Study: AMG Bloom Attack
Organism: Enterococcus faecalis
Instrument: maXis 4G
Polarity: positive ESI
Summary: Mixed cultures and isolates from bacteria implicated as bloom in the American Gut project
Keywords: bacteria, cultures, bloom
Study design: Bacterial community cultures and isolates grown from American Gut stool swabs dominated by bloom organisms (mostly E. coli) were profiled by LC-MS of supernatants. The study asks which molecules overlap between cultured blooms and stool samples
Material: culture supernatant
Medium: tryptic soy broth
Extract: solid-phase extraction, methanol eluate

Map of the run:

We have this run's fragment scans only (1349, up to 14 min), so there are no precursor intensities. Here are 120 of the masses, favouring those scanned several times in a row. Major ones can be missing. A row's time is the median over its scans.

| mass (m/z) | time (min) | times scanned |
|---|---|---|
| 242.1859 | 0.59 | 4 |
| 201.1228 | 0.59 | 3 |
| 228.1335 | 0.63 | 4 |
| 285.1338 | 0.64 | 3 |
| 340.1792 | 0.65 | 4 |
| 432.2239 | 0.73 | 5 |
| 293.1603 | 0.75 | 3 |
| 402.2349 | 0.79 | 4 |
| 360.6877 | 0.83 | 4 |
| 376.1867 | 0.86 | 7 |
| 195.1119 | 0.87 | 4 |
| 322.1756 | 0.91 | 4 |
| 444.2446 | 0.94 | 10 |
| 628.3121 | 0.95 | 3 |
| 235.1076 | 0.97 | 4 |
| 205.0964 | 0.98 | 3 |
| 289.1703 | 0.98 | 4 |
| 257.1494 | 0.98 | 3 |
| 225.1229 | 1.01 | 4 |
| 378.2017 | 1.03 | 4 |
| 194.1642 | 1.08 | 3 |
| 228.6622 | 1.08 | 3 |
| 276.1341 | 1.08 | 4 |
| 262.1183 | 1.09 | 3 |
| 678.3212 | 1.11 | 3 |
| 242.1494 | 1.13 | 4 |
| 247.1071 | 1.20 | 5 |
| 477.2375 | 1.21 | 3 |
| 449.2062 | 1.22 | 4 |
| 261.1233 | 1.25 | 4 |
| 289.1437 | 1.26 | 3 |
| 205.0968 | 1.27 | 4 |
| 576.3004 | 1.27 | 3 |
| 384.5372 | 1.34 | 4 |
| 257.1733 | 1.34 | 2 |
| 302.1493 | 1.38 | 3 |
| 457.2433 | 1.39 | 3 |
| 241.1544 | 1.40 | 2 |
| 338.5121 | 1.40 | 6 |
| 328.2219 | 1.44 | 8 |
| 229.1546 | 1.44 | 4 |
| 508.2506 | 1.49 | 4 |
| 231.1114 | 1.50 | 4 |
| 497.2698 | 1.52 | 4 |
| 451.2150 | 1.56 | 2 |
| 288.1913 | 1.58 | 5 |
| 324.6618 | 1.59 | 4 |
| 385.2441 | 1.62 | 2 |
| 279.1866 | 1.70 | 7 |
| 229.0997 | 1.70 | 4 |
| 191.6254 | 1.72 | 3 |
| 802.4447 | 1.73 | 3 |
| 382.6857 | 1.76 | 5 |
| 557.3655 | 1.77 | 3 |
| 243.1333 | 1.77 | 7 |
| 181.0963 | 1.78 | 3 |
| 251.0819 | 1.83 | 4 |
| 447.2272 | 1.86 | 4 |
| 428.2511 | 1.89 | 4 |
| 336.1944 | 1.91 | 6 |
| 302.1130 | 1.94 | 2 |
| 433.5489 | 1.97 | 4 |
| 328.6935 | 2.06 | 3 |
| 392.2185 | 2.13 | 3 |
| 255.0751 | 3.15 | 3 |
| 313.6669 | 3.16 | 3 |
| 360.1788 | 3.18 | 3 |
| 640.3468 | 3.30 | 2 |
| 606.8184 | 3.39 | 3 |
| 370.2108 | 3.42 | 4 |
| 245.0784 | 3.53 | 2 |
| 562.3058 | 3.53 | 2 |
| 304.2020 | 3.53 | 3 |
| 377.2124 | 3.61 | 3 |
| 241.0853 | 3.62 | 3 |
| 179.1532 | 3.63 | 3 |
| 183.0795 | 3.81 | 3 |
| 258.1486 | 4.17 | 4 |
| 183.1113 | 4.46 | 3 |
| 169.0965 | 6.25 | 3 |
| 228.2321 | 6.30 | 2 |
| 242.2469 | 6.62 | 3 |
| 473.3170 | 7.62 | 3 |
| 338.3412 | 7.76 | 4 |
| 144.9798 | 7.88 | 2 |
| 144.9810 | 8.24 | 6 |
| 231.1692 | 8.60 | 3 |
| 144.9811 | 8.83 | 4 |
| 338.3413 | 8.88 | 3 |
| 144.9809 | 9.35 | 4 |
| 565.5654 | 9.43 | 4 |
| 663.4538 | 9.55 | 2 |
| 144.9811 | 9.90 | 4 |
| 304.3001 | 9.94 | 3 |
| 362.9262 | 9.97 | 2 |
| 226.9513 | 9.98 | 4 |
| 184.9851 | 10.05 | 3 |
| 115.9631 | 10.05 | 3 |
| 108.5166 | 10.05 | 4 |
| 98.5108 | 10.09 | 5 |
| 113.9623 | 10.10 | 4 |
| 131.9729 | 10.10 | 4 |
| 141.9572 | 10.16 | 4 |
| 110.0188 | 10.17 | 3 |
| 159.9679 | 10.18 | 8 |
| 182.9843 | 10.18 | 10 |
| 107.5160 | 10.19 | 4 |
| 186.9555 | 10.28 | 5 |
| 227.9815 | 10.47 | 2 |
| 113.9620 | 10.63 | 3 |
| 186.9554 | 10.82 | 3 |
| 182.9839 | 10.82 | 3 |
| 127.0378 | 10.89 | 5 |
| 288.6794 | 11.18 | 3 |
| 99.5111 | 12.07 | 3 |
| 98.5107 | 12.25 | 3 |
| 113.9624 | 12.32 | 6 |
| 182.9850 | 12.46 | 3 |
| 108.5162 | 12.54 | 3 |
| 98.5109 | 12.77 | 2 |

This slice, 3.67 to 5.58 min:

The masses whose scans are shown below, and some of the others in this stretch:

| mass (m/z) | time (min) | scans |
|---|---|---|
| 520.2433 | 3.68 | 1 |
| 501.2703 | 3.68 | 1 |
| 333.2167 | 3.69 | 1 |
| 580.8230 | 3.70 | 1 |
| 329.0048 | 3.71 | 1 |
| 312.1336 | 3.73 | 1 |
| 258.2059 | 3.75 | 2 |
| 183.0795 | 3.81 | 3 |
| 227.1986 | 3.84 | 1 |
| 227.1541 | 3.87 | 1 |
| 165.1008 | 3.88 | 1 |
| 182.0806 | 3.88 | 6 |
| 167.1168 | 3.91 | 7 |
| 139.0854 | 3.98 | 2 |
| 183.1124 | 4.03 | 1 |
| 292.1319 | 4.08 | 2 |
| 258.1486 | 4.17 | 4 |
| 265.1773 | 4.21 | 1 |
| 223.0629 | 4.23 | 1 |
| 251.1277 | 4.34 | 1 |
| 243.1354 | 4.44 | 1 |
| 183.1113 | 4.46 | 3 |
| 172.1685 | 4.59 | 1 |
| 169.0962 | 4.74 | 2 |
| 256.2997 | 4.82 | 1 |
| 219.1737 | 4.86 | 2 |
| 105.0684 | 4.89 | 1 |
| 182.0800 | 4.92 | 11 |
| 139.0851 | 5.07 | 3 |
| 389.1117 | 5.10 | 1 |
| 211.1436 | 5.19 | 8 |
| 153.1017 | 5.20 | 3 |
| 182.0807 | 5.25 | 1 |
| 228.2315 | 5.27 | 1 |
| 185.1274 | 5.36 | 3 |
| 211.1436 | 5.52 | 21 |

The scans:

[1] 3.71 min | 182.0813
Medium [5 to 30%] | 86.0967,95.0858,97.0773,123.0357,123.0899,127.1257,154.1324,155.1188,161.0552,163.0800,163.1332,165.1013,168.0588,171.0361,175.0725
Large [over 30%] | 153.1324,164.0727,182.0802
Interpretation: Tentative composition C9H12NO3+.

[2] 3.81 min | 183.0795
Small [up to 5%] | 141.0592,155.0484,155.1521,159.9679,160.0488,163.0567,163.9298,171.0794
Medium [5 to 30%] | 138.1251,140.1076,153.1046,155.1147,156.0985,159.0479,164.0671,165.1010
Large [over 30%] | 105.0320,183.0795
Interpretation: Tentatively Benzophenone, O=C(c1ccccc1)c1ccccc1 (C13H10O, [M+H]+). This scan alone may not settle the call. (p = 0.53).
Candidates for C13H10O [M+H]+, with the chance of each:
  Benzophenone, O=C(c1ccccc1)c1ccccc1: 53%
  something else: 47%
Assigned peaks:
  m/z 183.0795 precursor
  m/z 155.0484 C11H7O+ (C2H4 lost)
  m/z 105.0320 C7H5O+ (C6H6 lost)

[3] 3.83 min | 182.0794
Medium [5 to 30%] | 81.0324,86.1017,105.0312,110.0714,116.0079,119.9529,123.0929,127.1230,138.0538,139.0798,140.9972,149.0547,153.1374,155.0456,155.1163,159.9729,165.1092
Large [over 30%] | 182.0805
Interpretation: Tentative composition C9H12NO3+. This scan alone may not settle the call.

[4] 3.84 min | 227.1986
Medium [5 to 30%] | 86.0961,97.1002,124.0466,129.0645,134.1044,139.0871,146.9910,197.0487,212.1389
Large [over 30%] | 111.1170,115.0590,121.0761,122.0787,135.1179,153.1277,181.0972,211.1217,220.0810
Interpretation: Fragments with one fitting formula: 111.1170 C8H15+, 97.1002 C7H13+. No formula scored well. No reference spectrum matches.

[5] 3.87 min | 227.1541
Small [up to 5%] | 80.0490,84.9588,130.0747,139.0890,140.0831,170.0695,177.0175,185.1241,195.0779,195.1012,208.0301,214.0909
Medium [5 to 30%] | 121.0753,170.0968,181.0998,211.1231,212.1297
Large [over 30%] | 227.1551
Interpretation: Likely formula C15H18N2 ([M+H]+, ion C15H19N2+). (p = 0.83).
Assigned peaks:
  m/z 227.1551 precursor
  m/z 211.1231 C14H15N2+ (CH4 lost)
  m/z 181.0998 C14H13+ (CH6N2 lost)
  m/z 170.0968 C12H12N+ (C3H7N lost)
  m/z 121.0753 C7H9N2+
  m/z 80.0490 C5H6N+

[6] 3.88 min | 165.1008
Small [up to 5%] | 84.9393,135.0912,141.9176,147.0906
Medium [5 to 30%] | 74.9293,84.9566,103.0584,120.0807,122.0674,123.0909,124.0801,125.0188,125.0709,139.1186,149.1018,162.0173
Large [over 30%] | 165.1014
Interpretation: Tentative composition C9H13N2O+. This scan alone may not settle the call.

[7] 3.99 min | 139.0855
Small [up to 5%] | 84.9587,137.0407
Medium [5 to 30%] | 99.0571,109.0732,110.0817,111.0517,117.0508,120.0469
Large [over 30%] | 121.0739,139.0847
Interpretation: Ion formula C7H11N2O+; adduct and structure open. This scan alone may not settle the call.

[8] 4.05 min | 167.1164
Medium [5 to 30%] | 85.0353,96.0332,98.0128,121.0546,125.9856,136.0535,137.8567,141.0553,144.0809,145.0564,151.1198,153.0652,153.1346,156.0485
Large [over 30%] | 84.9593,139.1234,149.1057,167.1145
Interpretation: Mass differences fit H2O to 149.1057. Fragments with one fitting formula: 139.1234 C8H15N2+. No formula scored well. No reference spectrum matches.

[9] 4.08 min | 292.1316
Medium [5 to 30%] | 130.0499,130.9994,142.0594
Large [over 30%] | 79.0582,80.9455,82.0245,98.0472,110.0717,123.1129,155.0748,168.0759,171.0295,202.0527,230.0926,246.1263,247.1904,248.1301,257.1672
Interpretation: Mass differences fit CH2O2 to 246.1263. Fragments with one fitting formula: 142.0594 C5H8N3O2+. No formula scored well. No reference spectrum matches.

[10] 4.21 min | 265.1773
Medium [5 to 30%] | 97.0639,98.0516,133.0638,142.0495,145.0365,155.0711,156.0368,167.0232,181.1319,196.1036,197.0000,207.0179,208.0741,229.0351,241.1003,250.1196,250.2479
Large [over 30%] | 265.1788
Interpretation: Tentative composition C14H26NaO3+. This ion alone may not settle the call.

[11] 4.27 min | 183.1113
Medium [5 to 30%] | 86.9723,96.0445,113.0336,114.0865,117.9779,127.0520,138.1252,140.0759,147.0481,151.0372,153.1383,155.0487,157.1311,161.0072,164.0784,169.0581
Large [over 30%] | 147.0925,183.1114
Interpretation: Tentative composition C9H15N2O2+. This scan alone may not settle the call.

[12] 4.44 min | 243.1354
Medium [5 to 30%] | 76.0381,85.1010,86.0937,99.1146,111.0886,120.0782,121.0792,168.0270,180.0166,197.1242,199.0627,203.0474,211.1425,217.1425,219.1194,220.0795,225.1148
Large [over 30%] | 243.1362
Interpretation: Fragments with one fitting formula: 85.1010 C6H13+. No formula scored well. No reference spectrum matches.

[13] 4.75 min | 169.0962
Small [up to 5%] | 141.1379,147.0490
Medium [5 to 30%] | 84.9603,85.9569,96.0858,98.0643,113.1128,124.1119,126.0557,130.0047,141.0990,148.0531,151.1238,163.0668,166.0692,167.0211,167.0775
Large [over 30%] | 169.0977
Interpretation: Tentative composition C8H13N2O2+. This scan alone may not settle the call.

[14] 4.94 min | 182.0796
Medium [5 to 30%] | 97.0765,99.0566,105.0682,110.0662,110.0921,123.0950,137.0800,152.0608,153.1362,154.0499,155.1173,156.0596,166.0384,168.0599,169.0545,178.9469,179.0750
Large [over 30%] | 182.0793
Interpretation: Tentative composition C9H12NO3+. This scan alone may not settle the call.

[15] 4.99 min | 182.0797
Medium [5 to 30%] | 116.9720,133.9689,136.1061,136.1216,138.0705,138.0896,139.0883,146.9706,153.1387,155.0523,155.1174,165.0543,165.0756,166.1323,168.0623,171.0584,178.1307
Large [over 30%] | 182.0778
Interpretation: Mass differences fit CO2 to 138.0896. No formula scored well. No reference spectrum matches.

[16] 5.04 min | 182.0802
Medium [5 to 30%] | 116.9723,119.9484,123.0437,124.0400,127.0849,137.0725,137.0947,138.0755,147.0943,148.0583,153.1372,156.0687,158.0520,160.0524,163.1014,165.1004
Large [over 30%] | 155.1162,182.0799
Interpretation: Tentative composition C9H12NO3+. This scan alone may not settle the call.

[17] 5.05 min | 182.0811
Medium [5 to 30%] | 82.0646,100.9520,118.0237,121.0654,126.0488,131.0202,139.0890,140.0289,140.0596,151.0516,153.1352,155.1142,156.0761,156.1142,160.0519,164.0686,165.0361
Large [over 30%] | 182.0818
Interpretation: Tentative composition C9H12NO3+.

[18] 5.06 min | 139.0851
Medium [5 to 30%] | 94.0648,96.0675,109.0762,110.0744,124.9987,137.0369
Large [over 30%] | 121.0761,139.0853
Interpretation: Tentative composition C7H11N2O+. This scan alone may not settle the call. (p = 0.71).
Candidates for C7H10N2O [M+H]+, with the chance of each:
  2-(3-methylpyrazin-2-yl)ethanol, Cc1nccnc1CCO: 19%
  2-(6-methylpyrazin-2-yl)ethanol, Cc1cncc(CCO)n1: 13%
  2-(5-methylpyrazin-2-yl)ethanol, Cc1cnc(CCO)cn1: 3%
  something else: 65%
Assigned peaks:
  m/z 139.0853 precursor
  m/z 121.0761 C7H9N2+ (H2O lost)
  m/z 109.0762 C6H9N2+ (CH2O lost)
  m/z 94.0648 C6H8N+ (CH3NO lost)

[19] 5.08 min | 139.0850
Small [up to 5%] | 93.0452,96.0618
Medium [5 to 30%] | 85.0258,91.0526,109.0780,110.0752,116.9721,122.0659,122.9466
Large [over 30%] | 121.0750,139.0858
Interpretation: Tentative composition C7H11N2O+. This scan alone may not settle the call.

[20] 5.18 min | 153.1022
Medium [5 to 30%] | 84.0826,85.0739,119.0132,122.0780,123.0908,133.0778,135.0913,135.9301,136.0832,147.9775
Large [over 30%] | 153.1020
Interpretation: Likely formula C8H12N2O ([M+H]+, ion C8H13N2O+).

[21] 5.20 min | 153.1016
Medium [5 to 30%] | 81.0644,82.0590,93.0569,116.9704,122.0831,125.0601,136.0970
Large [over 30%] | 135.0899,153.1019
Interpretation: Likely formula C8H12N2O ([M+H]+, ion C8H13N2O+). (p = 0.83).
Candidates for C8H12N2O [M+H]+, with the chance of each:
  6-amino-4-imino-1,2,3,6a-tetrahydropentalen-3a-ol, N=C1C=C(N)C2CCCC12O: 11%
  Cc1cc(N)c(CCO)cn1 (in silico): 7%
  (2,5-dimethyl-6-methylidene-1H-pyrazin-3-yl)methanol, C=C1NC(C)=C(CO)N=C1C: 7%
  something else: 75%
Assigned peaks:
  m/z 153.1019 precursor
  m/z 135.0899 C8H11N2+ (H2O lost)

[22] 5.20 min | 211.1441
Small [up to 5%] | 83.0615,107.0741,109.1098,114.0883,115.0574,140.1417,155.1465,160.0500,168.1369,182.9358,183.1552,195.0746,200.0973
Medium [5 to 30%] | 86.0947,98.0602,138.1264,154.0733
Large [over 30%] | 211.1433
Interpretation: Likely formula C11H18N2O2 ([M+H]+, ion C11H19N2O2+). (p = 0.72). Class: Carboxylic acids and derivatives.
Assigned peaks:
  m/z 211.1433 precursor
  m/z 168.1369 C10H18NO+ (HNCO lost)
  m/z 140.1417 C9H18N+ (C2HNO2 lost)
  m/z 138.1264 C9H16N+ (C2H3NO2 lost)
  m/z 98.0602 C5H8NO+
  m/z 86.0947 C5H12N+
  m/z 83.0615 C4H7N2+

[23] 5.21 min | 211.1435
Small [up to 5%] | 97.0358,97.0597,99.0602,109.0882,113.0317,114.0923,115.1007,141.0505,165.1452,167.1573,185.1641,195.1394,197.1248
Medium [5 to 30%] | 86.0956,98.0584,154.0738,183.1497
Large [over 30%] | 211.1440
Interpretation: [M+H]+ of C11H18N2O2; a weak lead is Cyclo(proline-leucine), CC(C)CC1NC(=O)C2CCCN2C1=O or something close to it. (p = 0.57). Class: Carboxylic acids and derivatives.
Assigned peaks:
  m/z 211.1440 precursor
  m/z 183.1497 C10H19N2O+ (CO lost)
  m/z 114.0923 C6H12NO+ (C5H7NO lost)
  m/z 98.0584 C5H8NO+
  m/z 86.0956 C5H12N+

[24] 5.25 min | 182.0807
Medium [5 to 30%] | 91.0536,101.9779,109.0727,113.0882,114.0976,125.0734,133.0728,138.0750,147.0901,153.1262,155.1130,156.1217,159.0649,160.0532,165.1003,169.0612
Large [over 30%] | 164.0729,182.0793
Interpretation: Tentative composition C9H12NO3+. This scan alone may not settle the call.

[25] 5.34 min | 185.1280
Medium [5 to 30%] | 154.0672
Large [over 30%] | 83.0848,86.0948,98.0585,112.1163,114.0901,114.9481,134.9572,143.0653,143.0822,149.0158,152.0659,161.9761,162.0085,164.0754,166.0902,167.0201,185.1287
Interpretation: Tentative composition C9H17N2O2+. Much of the strong signal is not assigned to this ion.

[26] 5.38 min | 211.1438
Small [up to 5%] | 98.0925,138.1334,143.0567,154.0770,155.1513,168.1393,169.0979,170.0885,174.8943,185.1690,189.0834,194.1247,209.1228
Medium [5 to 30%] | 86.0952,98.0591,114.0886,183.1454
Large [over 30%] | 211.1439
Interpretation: Ion formula C11H19N2O2+; adduct and structure open.

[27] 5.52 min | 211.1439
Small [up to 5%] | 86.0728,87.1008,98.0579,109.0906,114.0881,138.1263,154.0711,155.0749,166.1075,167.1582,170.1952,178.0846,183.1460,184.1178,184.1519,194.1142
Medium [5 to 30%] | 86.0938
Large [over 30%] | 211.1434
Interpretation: Ion formula C11H19N2O2+; adduct and structure open.

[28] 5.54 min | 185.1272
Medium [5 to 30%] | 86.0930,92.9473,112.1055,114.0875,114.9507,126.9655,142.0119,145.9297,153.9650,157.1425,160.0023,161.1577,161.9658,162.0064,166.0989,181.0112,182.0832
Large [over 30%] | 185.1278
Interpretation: Tentative composition C9H17N2O2+. This scan alone may not settle the call. Much of the strong signal is not assigned to this ion.

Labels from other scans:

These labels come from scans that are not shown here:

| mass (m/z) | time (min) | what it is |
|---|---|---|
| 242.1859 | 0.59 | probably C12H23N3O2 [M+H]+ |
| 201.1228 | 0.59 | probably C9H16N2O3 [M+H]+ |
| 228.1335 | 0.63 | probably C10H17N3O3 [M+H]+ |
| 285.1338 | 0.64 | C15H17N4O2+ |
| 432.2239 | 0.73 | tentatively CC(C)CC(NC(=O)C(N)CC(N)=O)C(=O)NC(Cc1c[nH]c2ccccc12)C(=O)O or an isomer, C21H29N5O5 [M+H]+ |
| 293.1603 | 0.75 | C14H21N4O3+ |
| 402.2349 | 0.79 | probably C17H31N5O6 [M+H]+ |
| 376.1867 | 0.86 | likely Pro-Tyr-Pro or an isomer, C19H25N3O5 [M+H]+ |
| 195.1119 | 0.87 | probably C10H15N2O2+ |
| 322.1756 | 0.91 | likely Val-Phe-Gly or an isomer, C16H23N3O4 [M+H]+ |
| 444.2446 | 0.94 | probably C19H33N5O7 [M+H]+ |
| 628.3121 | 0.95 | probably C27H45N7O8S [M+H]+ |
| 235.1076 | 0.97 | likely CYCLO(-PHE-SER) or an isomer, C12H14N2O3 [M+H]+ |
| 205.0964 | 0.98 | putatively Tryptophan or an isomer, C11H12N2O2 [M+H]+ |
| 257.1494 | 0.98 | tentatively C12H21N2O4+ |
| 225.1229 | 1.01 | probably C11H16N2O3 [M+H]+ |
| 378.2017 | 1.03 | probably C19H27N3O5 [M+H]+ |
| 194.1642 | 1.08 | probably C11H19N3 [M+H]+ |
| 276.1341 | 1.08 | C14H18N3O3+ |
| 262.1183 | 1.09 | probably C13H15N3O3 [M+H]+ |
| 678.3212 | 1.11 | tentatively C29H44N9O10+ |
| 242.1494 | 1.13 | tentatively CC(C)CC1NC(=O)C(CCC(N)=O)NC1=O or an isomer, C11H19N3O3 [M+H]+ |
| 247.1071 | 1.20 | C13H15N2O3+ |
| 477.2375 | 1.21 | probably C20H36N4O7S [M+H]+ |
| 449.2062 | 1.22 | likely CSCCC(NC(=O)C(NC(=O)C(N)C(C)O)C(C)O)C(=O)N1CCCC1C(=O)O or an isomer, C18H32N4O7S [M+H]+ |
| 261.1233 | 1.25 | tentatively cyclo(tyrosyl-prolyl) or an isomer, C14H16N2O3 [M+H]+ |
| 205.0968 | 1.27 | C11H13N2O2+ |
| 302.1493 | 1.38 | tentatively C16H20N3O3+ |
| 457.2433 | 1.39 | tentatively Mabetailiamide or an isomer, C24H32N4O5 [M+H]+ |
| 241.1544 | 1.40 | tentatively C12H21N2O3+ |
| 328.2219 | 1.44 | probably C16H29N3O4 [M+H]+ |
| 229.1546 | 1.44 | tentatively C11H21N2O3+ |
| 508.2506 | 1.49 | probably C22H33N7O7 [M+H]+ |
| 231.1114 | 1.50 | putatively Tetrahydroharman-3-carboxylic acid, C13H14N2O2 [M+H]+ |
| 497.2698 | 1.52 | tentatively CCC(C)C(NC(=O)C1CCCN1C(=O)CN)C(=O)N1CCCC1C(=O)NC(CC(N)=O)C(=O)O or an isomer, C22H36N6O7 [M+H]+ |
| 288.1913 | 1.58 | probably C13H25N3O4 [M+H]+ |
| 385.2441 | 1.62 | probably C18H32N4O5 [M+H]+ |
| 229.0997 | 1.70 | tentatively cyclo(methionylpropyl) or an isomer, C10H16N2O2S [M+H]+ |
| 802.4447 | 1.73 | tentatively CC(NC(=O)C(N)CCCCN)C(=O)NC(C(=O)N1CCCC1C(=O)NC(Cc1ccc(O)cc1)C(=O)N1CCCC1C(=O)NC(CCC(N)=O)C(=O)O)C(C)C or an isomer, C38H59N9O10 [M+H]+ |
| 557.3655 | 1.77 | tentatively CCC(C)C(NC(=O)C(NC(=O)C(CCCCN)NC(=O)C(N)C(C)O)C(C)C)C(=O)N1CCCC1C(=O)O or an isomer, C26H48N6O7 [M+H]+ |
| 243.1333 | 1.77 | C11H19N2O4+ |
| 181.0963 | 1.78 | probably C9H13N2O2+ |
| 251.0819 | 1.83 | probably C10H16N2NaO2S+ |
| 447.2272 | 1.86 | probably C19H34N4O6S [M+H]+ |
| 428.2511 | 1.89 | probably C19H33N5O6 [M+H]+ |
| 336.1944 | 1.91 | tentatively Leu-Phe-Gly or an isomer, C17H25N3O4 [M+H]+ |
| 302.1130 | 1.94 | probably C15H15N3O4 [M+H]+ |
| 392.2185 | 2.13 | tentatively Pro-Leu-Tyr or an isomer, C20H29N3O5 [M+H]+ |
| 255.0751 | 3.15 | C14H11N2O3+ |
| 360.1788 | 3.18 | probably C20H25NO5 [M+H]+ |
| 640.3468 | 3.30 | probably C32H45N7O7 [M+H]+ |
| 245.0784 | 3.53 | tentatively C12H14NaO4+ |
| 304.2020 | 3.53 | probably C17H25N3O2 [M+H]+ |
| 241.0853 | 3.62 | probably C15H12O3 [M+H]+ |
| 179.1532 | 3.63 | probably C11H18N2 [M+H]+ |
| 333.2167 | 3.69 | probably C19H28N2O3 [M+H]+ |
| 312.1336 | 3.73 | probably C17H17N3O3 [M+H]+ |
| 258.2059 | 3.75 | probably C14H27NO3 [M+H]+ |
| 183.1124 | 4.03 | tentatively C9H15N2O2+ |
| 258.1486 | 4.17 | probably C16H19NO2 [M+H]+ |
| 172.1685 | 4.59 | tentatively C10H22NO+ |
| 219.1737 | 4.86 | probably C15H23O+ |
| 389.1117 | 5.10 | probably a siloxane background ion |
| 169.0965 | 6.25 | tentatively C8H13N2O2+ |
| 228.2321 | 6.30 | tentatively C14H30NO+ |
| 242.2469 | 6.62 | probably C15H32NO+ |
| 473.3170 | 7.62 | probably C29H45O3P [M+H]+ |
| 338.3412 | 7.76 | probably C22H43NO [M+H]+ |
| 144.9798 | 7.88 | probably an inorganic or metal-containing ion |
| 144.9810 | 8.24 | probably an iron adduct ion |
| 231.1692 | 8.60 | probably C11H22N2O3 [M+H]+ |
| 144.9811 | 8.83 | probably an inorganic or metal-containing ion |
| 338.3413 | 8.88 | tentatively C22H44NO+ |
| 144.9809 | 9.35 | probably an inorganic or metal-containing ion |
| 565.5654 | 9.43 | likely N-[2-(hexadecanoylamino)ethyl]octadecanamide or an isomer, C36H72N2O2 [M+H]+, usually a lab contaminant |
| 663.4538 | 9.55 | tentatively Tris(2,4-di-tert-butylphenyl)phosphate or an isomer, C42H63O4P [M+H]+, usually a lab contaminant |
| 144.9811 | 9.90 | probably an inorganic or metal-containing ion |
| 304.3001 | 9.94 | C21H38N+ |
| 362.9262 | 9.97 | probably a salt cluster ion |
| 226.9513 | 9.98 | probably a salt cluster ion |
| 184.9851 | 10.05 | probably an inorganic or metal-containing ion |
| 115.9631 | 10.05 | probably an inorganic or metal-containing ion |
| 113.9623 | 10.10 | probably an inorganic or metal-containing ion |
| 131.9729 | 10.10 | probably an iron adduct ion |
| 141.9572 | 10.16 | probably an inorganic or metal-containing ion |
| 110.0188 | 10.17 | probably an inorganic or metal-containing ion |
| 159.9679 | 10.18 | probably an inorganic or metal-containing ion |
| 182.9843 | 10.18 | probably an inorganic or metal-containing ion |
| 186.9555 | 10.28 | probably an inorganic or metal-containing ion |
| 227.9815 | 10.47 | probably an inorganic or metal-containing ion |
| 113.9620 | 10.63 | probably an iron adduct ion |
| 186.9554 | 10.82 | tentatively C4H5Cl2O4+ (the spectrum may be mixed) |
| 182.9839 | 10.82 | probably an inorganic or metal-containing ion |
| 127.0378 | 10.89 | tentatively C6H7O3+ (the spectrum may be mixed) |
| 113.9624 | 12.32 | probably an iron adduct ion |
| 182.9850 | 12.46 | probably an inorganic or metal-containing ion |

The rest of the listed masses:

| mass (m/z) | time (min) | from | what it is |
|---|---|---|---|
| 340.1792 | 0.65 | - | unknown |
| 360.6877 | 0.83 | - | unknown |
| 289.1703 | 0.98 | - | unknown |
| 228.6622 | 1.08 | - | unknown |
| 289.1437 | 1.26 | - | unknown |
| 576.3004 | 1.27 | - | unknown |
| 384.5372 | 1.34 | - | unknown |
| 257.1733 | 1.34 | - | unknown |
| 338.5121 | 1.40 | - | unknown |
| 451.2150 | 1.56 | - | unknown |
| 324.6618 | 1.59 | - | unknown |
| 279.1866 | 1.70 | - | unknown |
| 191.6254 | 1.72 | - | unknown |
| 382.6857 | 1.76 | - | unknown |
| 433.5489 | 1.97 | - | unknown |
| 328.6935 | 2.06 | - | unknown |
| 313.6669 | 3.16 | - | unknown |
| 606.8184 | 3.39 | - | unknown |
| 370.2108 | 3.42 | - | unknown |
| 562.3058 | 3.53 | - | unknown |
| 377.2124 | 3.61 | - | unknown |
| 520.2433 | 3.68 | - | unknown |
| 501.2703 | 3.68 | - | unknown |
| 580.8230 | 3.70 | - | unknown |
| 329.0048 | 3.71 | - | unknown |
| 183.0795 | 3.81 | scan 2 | tentatively Benzophenone, C13H10O [M+H]+, usually a lab contaminant |
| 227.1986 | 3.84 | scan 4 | unknown |
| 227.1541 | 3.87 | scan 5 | probably C15H18N2 [M+H]+ |
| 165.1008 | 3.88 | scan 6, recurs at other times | tentatively C9H13N2O+ (perhaps background, or a peak's tail) |
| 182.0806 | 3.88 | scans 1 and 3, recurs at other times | tentatively C9H12NO3+ (perhaps background, or a peak's tail) |
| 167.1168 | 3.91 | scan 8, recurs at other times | unknown (perhaps background, or a peak's tail) |
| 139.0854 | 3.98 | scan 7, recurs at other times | probably C7H11N2O+ (perhaps background, or a peak's tail) |
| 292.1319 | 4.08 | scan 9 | unknown |
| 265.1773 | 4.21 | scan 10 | tentatively C14H26NaO3+ |
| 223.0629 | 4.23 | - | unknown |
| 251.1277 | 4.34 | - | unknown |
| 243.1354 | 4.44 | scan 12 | unknown |
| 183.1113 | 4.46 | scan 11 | tentatively C9H15N2O2+ |
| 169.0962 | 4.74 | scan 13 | tentatively C8H13N2O2+ |
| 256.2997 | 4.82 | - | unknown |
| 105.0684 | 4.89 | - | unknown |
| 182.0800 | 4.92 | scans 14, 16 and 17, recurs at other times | tentatively C9H12NO3+ (perhaps background, or a peak's tail) |
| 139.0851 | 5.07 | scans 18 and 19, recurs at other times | tentatively C7H11N2O+ (perhaps background, or a peak's tail) |
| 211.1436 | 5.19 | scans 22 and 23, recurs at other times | tentatively Cyclo(proline-leucine) or an isomer, C11H18N2O2 [M+H]+ (perhaps background, or a peak's tail) |
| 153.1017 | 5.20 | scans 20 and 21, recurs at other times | probably C8H12N2O [M+H]+ (perhaps background, or a peak's tail) |
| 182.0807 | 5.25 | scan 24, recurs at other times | tentatively C9H12NO3+ (perhaps background, or a peak's tail) |
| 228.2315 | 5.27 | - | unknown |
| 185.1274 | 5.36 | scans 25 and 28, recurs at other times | tentatively C9H17N2O2+ (the spectrum may be mixed) (perhaps background, or a peak's tail) |
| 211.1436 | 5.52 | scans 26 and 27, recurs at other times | probably C11H19N2O2+ (perhaps background, or a peak's tail) |
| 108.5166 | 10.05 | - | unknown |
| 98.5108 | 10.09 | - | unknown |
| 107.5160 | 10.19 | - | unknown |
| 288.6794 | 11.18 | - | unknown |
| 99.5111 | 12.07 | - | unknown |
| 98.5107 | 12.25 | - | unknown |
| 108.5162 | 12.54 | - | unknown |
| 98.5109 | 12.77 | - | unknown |